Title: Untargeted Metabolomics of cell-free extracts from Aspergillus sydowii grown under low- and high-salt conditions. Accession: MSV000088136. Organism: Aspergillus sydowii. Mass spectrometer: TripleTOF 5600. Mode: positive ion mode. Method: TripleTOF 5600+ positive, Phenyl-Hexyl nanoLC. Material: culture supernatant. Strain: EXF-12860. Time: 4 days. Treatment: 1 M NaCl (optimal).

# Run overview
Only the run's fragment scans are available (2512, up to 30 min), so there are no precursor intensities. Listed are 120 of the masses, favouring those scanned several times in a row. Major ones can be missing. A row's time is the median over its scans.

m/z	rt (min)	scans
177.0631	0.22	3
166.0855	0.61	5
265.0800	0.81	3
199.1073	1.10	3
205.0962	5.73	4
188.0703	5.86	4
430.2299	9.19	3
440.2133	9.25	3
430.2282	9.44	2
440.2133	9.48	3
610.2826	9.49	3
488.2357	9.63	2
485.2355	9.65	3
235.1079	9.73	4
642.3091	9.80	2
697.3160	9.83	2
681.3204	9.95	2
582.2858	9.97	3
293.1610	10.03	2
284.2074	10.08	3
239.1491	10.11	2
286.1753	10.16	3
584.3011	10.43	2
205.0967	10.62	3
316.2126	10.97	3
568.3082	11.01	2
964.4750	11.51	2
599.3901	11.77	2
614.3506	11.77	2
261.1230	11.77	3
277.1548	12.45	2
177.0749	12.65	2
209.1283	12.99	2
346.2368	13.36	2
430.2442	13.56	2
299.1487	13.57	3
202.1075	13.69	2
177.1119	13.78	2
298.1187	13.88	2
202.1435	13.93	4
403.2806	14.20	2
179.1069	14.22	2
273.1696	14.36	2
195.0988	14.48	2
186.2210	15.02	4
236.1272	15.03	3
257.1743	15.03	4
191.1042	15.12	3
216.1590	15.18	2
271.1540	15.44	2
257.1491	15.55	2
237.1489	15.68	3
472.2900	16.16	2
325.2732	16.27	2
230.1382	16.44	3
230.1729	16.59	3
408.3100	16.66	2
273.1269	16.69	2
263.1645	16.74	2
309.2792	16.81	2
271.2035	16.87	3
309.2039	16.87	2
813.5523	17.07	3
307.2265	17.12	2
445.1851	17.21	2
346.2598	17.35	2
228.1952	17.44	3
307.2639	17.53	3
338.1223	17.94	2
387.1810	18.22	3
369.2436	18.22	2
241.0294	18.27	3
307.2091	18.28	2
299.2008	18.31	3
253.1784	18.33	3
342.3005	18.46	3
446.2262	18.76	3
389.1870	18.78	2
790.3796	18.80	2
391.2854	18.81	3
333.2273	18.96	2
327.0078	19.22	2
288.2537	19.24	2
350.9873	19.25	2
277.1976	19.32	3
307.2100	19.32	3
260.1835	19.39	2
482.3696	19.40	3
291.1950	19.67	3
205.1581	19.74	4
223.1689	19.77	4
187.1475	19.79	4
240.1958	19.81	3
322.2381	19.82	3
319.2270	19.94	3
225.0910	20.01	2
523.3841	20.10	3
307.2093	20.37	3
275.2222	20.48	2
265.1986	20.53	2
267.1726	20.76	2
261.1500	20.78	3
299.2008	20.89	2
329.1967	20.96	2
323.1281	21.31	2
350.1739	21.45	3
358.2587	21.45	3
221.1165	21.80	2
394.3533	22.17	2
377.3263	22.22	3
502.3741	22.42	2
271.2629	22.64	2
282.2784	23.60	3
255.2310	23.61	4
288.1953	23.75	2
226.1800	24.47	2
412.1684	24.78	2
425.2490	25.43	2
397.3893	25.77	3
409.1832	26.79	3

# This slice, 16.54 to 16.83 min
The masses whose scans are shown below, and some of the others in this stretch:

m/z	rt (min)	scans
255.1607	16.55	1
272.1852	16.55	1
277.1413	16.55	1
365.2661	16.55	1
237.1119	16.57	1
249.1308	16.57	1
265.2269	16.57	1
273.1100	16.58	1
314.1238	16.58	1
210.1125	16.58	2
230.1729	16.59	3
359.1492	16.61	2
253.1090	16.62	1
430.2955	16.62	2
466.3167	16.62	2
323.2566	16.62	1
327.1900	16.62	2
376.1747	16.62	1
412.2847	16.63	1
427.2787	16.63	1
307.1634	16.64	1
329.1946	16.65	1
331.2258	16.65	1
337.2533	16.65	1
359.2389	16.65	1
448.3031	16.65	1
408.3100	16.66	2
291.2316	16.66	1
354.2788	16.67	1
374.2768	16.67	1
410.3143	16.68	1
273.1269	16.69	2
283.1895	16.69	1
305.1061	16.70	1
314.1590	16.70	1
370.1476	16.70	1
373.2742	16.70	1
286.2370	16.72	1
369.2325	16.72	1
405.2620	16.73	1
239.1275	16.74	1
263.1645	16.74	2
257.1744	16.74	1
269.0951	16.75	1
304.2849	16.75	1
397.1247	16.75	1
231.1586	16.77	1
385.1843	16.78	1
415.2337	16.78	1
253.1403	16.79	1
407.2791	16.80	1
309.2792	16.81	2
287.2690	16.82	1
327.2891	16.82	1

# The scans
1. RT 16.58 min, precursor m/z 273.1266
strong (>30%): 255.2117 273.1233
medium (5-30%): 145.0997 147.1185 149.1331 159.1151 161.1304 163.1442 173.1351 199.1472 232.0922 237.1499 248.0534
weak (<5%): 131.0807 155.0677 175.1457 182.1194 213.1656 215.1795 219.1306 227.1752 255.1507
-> Neutral losses: HCl to 237.1499. Low-mass fragments fit 149.1331 C11H17+.

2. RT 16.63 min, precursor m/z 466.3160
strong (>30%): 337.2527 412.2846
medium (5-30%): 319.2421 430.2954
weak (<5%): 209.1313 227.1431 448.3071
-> Putatively glycocholic acid (C26H43NO6, [M+H]+): CC(CCC(=O)NCC(=O)O)C1CCC2C3C(O)CC4CC(O)CCC4(C)C3CC(O)C12C.
Peak assignments: 209.1313 C16H17+; 227.1431 C16H19O+; 319.2421 C24H31+; 337.2527 C24H33O+; 412.2846 C26H38NO3+ loss of 3 H2O; 430.2954 C26H40NO4+ loss of 2 H2O

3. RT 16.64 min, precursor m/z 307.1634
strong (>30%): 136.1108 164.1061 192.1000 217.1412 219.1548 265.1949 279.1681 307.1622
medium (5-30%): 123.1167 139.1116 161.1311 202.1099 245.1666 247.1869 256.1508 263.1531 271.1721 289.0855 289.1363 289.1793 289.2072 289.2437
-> Best ion formula, uncertain: C16H23N2O4+. This spectrum alone may not be enough to confirm it.

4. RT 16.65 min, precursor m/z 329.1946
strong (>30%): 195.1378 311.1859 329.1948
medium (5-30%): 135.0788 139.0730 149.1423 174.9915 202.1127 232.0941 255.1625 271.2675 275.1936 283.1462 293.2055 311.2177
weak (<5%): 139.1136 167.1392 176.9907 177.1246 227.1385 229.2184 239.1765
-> Best ion formula, uncertain: C17H29O6+. This spectrum alone may not be enough to confirm it. (p = 0.52).
Peak assignments: 139.1136 C9H15O+ loss of C8H14O5; 195.1378 C12H19O2+ loss of C5H10O4; 229.2184 C14H29O2+ loss of C3O4; 311.1859 C17H27O5+ loss of H2O; 329.1948 precursor

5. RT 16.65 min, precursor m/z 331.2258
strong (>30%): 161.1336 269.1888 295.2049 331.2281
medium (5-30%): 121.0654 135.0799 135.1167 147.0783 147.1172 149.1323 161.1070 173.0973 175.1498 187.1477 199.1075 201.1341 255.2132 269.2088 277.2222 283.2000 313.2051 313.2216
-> Ion C21H31O3+, likely [M+H]+ of C21H30O3; structure open. (p = 0.74).
Peak assignments: 121.0654 C8H9O+; 135.0799 C9H11O+ loss of C12H20O2; 135.1167 C10H15+ loss of C11H16O3; 147.1172 C11H15+ loss of C10H16O3; 149.1323 C11H17+ loss of C10H14O3; 161.1336 C12H17+ loss of C9H14O3; 173.0973 C12H13O+ loss of C9H18O2; 175.1498 C13H19+ loss of C8H12O3; 187.1477 C14H19+ loss of C7H12O3; 255.2132 C19H27+ loss of C2H4O3; 269.1888 C19H25O+ loss of C2H6O2; 295.2049 C21H27O+ loss of 2 H2O; 331.2281 precursor

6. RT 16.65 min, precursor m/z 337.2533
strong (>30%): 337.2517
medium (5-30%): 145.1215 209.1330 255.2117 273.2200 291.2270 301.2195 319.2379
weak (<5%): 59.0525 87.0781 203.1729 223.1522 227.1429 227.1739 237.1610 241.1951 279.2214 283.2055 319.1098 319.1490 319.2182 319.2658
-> Ion formula C24H33O+; adduct and structure open. Possibly formed in the source.

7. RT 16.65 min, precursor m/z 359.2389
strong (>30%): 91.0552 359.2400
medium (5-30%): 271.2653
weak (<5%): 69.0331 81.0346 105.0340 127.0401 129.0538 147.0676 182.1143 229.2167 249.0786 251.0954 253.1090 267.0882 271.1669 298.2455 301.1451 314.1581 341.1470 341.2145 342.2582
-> Formula candidates: C19H35O6+, score 0.13.

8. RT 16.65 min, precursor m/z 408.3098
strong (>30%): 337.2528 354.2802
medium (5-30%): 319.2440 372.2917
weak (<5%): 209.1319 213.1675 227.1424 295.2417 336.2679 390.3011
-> [M+H]+ of C24H41NO4; best candidate, uncertain: CC(CCC(N)=O)C1CCC2C3C(O)CC4CC(O)CCC4(C)C3CC(O)C12C. (p = 0.56).
Peak assignments: 209.1319 C16H17+; 319.2440 C24H31+; 337.2528 C24H33O+; 354.2802 C24H36NO+ loss of 3 H2O; 372.2917 C24H38NO2+ loss of 2 H2O
Ranked candidates for C24H41NO4 [M+H]+: CC(CCC(N)=O)C1CCC2C3C(O)CC4CC(O)CCC4(C)C3CC(O)C12C (56%); CC(CCC(=O)O)C1CCC2C3C(O)CC4CC(N)CCC4(C)C3CC(O)C12C (6%); not listed (38%)

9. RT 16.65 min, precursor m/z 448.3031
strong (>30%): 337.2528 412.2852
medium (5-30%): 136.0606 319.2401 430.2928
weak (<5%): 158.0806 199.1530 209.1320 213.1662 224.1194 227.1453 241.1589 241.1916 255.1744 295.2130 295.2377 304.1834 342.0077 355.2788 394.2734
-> Comes out with scan 2, and together they fit one molecule, C26H43NO6, as [M+H]+ there and [M+H-H2O]+ here. So this ion is probably C26H42NO5+.
Peak assignments: 136.0606 C4H10NO4+; 209.1320 C16H17+; 319.2401 C24H31+; 337.2528 C24H33O+; 412.2852 C26H38NO3+ loss of 2 H2O; 430.2928 C26H40NO4+ loss of H2O

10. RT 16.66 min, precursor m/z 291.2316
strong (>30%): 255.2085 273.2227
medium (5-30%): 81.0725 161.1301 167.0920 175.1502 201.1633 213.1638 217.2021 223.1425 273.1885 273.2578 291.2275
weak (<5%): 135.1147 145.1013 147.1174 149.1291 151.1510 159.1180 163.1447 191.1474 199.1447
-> Ion C19H31O2+, likely [M+H]+ of C19H30O2; structure open. (p = 0.93).
Peak assignments: 147.1174 C11H15+ loss of C8H16O2; 159.1180 C12H15+ loss of C7H16O2; 175.1502 C13H19+ loss of C6H12O2; 201.1633 C15H21+ loss of C4H10O2; 213.1638 C16H21+; 255.2085 C19H27+ loss of 2 H2O; 273.2227 C19H29O+ loss of H2O
Ranked candidates for C19H30O2 [M+H]+: CC12CCC(=O)C1CCC1C2CCC2(C)C(O)CCC12C (4%); Androsterone, CC12CCC3C(CCC4CC(O)CCC43C)C1CCC2=O (3%); 3-Hydroxyandrostan-16-one, CC12CCC3C(CCC4CC(O)CCC43C)C1CC(=O)C2 (3%); not listed (90%)

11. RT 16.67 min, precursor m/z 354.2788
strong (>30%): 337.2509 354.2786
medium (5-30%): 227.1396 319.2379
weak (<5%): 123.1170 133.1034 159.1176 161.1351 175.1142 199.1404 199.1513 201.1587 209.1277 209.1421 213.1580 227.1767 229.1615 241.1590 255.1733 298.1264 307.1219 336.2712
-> Best ion formula, uncertain: C24H36NO+. (p = 0.59).
Peak assignments: 123.1170 C9H15+; 159.1176 C12H15+ loss of C12H21NO; 241.1590 C17H21O+ loss of C7H15N; 336.2712 C24H34N+ loss of H2O; 337.2509 C24H33O+ loss of NH3; 354.2786 precursor

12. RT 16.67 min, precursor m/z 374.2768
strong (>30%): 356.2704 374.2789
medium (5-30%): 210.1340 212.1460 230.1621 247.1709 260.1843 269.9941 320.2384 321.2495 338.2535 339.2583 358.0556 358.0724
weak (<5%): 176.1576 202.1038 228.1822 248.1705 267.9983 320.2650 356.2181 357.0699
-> Tentatively cholic acid, CC(CCC(=O)O)C1CCC2C3C(O)CC4CC(O)CCC4(C)C3CC(O)C12C or a related isomer (C24H40O5, [M+H-2H2O]+). What was isolated is the M+1 isotope of that ion. (p = 0.70)

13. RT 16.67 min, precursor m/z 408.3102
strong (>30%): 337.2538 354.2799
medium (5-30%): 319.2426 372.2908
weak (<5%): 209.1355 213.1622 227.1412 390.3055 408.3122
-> [M+H]+ of C24H41NO4; best candidate, uncertain: CC(CCC(N)=O)C1CCC2C3C(O)CC4CC(O)CCC4(C)C3CC(O)C12C. (p = 0.55).
Peak assignments: 319.2426 C24H31+; 337.2538 C24H33O+; 354.2799 C24H36NO+ loss of 3 H2O; 372.2908 C24H38NO2+ loss of 2 H2O; 408.3122 precursor
Ranked candidates for C24H41NO4 [M+H]+: CC(CCC(N)=O)C1CCC2C3C(O)CC4CC(O)CCC4(C)C3CC(O)C12C (55%); CC(CCC(=O)O)C1CCC2C3C(O)CC4CC(N)CCC4(C)C3CC(O)C12C (6%); not listed (39%)

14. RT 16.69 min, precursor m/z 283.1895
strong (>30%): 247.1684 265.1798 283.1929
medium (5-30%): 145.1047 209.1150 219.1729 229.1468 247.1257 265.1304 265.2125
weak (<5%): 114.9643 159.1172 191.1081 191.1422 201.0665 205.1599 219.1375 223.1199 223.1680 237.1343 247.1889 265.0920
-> Ion C16H27O4+, likely [M+H]+ of C16H26O4; structure open. (p = 0.81).
Peak assignments: 191.1422 C13H19O+ loss of C3H8O3; 205.1599 C14H21O+ loss of C2H6O3; 219.1729 C15H23O+ loss of CH2O2 + H2O; 223.1680 C14H23O2+ loss of C2H4O2; 247.1684 C16H23O2+ loss of 2 H2O; 265.1798 C16H25O3+ loss of H2O; 283.1929 precursor
Ranked candidates for C16H26O4 [M+H]+: CC1CCC2C(C)C(C)OC3OC4(C)CCC1C32OO4 (15%); not listed (85%)

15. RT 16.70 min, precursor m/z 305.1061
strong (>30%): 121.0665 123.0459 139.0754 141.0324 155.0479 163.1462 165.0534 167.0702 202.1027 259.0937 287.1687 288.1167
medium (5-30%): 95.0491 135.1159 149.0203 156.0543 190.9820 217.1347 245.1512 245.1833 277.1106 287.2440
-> Neutral losses: CO to 277.1106.

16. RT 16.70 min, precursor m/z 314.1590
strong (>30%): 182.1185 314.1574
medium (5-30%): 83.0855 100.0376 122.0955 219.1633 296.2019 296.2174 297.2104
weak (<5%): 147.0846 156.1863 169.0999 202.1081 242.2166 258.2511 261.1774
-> Neutral losses: C5H8O4 to 182.1185. Low-mass fragments fit 83.0855 C6H11+. Formula candidates: C15H24NO6+, score 0.48.

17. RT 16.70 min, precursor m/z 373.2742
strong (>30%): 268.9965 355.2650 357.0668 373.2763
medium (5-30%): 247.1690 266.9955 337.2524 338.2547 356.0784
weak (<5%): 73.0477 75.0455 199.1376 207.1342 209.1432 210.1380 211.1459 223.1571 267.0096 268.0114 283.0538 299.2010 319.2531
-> Best ion formula, uncertain: C24H37O3+.

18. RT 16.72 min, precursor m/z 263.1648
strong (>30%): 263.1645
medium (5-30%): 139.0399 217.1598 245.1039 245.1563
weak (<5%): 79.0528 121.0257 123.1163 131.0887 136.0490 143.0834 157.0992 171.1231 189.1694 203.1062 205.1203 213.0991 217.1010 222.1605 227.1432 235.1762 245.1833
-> Ion formula C16H23O3+; adduct and structure open. (p = 0.98).
Peak assignments: 79.0528 C6H7+ loss of C10H16O3; 123.1163 C9H15+ loss of C7H8O3; 139.0399 C7H7O3+ loss of C9H16; 203.1062 C13H15O2+ loss of C3H8O; 217.1598 C15H21O+ loss of CH2O2; 227.1432 C16H19O+ loss of 2 H2O; 245.1563 C16H21O2+ loss of H2O; 263.1645 precursor

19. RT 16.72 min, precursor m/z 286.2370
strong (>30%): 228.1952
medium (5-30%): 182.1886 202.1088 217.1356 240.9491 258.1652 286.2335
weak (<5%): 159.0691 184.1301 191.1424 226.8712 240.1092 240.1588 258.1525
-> Ion C16H32NO3+, likely [M+H]+ of C16H31NO3; structure open. (p = 0.79).
Peak assignments: 228.1952 C13H26NO2+ loss of C3H6O

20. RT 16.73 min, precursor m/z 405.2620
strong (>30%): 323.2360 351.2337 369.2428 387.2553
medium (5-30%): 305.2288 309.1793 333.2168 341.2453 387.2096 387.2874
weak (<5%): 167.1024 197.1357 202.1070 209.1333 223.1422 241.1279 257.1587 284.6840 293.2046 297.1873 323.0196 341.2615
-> [M+H]+ of C24H36O5. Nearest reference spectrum 3a-7,12-diketo-cholanic-acid, CC(CCC(=O)O)C1CCC2C3C(=O)CC4CC(O)CCC4(C)C3CC(=O)C12C; the fit is partial, so an isomer is as likely.
Peak assignments: 305.2288 C23H29+; 323.2360 C23H31O+; 341.2453 C23H33O2+ loss of CH2O2 + H2O; 351.2337 C24H31O2+ loss of 3 H2O; 369.2428 C24H33O3+ loss of 2 H2O; 387.2553 C24H35O4+ loss of H2O

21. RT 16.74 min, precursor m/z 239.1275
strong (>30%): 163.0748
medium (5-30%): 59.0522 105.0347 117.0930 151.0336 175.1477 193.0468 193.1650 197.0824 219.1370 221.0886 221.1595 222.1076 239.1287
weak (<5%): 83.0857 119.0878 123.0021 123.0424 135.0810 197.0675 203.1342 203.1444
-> Ion C13H19O4+, likely [M+H]+ of C13H18O4; structure open. (p = 0.89).
Peak assignments: 105.0347 C7H5O+ loss of C6H14O3; 163.0748 C10H11O2+ loss of C3H8O2; 197.0824 C10H13O4+ loss of C3H6; 239.1287 precursor
Ranked candidates for C13H18O4 [M+H]+: 1-(2-hydroxypropoxy)propan-2-yl benzoate, CC(O)COCC(C)OC(=O)c1ccccc1 (38%); 1-(1-hydroxypropan-2-yloxy)propan-2-yl benzoate, CC(CO)OCC(C)OC(=O)c1ccccc1 (17%); not listed (45%)

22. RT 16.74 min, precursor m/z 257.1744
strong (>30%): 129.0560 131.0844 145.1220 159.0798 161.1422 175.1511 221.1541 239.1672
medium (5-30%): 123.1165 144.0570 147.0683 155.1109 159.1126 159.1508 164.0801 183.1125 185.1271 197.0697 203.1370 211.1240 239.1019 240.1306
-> Neutral losses: 2 H2O to 221.1541.

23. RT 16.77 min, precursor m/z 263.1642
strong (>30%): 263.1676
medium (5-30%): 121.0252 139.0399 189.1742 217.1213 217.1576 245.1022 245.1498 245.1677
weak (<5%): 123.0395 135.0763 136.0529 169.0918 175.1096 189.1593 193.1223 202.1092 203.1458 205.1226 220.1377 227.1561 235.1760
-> Neutral losses: CH2O2 to 217.1576, C2H6O to 217.1213.

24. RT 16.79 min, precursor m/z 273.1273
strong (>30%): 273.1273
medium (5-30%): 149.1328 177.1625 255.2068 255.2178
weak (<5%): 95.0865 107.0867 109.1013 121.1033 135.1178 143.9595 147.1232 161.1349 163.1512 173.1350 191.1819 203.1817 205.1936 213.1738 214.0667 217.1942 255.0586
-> Low-mass fragments fit 149.1328 C11H17+, 147.1232 C5H15N4O+, 135.1178 C10H15+, 107.0867 C8H11+, 95.0865 C7H11+.

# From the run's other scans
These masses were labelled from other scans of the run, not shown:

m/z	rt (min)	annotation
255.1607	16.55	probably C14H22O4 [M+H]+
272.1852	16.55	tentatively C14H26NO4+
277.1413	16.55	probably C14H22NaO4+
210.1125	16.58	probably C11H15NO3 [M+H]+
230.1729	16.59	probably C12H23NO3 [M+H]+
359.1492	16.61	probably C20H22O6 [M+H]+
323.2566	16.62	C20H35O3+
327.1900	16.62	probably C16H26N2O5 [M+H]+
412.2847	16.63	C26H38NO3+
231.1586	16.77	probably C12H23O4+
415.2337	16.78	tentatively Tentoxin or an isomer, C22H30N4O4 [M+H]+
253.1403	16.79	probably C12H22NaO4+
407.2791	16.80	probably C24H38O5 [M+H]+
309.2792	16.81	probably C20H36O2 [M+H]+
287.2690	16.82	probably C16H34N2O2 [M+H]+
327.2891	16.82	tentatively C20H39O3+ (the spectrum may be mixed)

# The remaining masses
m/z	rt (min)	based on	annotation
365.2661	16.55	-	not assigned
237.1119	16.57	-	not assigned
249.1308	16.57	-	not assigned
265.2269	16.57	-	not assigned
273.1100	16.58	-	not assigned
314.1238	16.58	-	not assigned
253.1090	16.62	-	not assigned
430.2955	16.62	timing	probably [M+H-2H2O]+ of the molecule that gives 466.3167 (putatively glycocholic acid)
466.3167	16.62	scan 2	putatively glycocholic acid, C26H43NO6 [M+H]+
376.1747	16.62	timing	probably [M+NH4]+ of the molecule that gives 359.1492 (C20H22O6)
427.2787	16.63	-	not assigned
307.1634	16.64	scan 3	tentatively C16H23N2O4+
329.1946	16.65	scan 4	tentatively C17H29O6+
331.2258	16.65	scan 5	probably C21H30O3 [M+H]+
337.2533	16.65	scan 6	probably C24H33O+
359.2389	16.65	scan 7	not assigned
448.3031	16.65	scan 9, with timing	probably [M+H-H2O]+ of the molecule that gives 466.3167 (putatively glycocholic acid)
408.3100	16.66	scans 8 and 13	tentatively CC(CCC(N)=O)C1CCC2C3C(O)CC4CC(O)CCC4(C)C3CC(O)C12C, C24H41NO4 [M+H]+
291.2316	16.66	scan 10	probably C19H30O2 [M+H]+
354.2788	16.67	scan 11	tentatively C24H36NO+
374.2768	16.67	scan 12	perhaps an isotope peak of C24H37O3+
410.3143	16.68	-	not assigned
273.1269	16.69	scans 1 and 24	not assigned
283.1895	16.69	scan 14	probably C16H26O4 [M+H]+
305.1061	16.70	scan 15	not assigned
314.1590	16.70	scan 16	not assigned
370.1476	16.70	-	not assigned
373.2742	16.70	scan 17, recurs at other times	tentatively C24H37O3+ (perhaps background, or a peak's tail)
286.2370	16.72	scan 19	probably C16H31NO3 [M+H]+
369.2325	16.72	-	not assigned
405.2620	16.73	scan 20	tentatively 3a-7,12-diketo-cholanic-acid or an isomer, C24H36O5 [M+H]+
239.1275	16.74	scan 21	probably C13H18O4 [M+H]+
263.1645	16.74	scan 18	C16H23O3+
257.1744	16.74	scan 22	not assigned
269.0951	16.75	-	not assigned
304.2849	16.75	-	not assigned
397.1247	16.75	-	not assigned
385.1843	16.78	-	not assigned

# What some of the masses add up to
- At 16.61 min, 2 masses probably come from one molecule, C20H22O6: 359.1492 [M+H]+ and 376.1747 [M+NH4]+.
- At 16.62 min, 3 masses probably come from one molecule, putatively glycocholic acid (C26H43NO6): 466.3167 [M+H]+, 448.3031 [M+H-H2O]+ and 430.2955 [M+H-2H2O]+.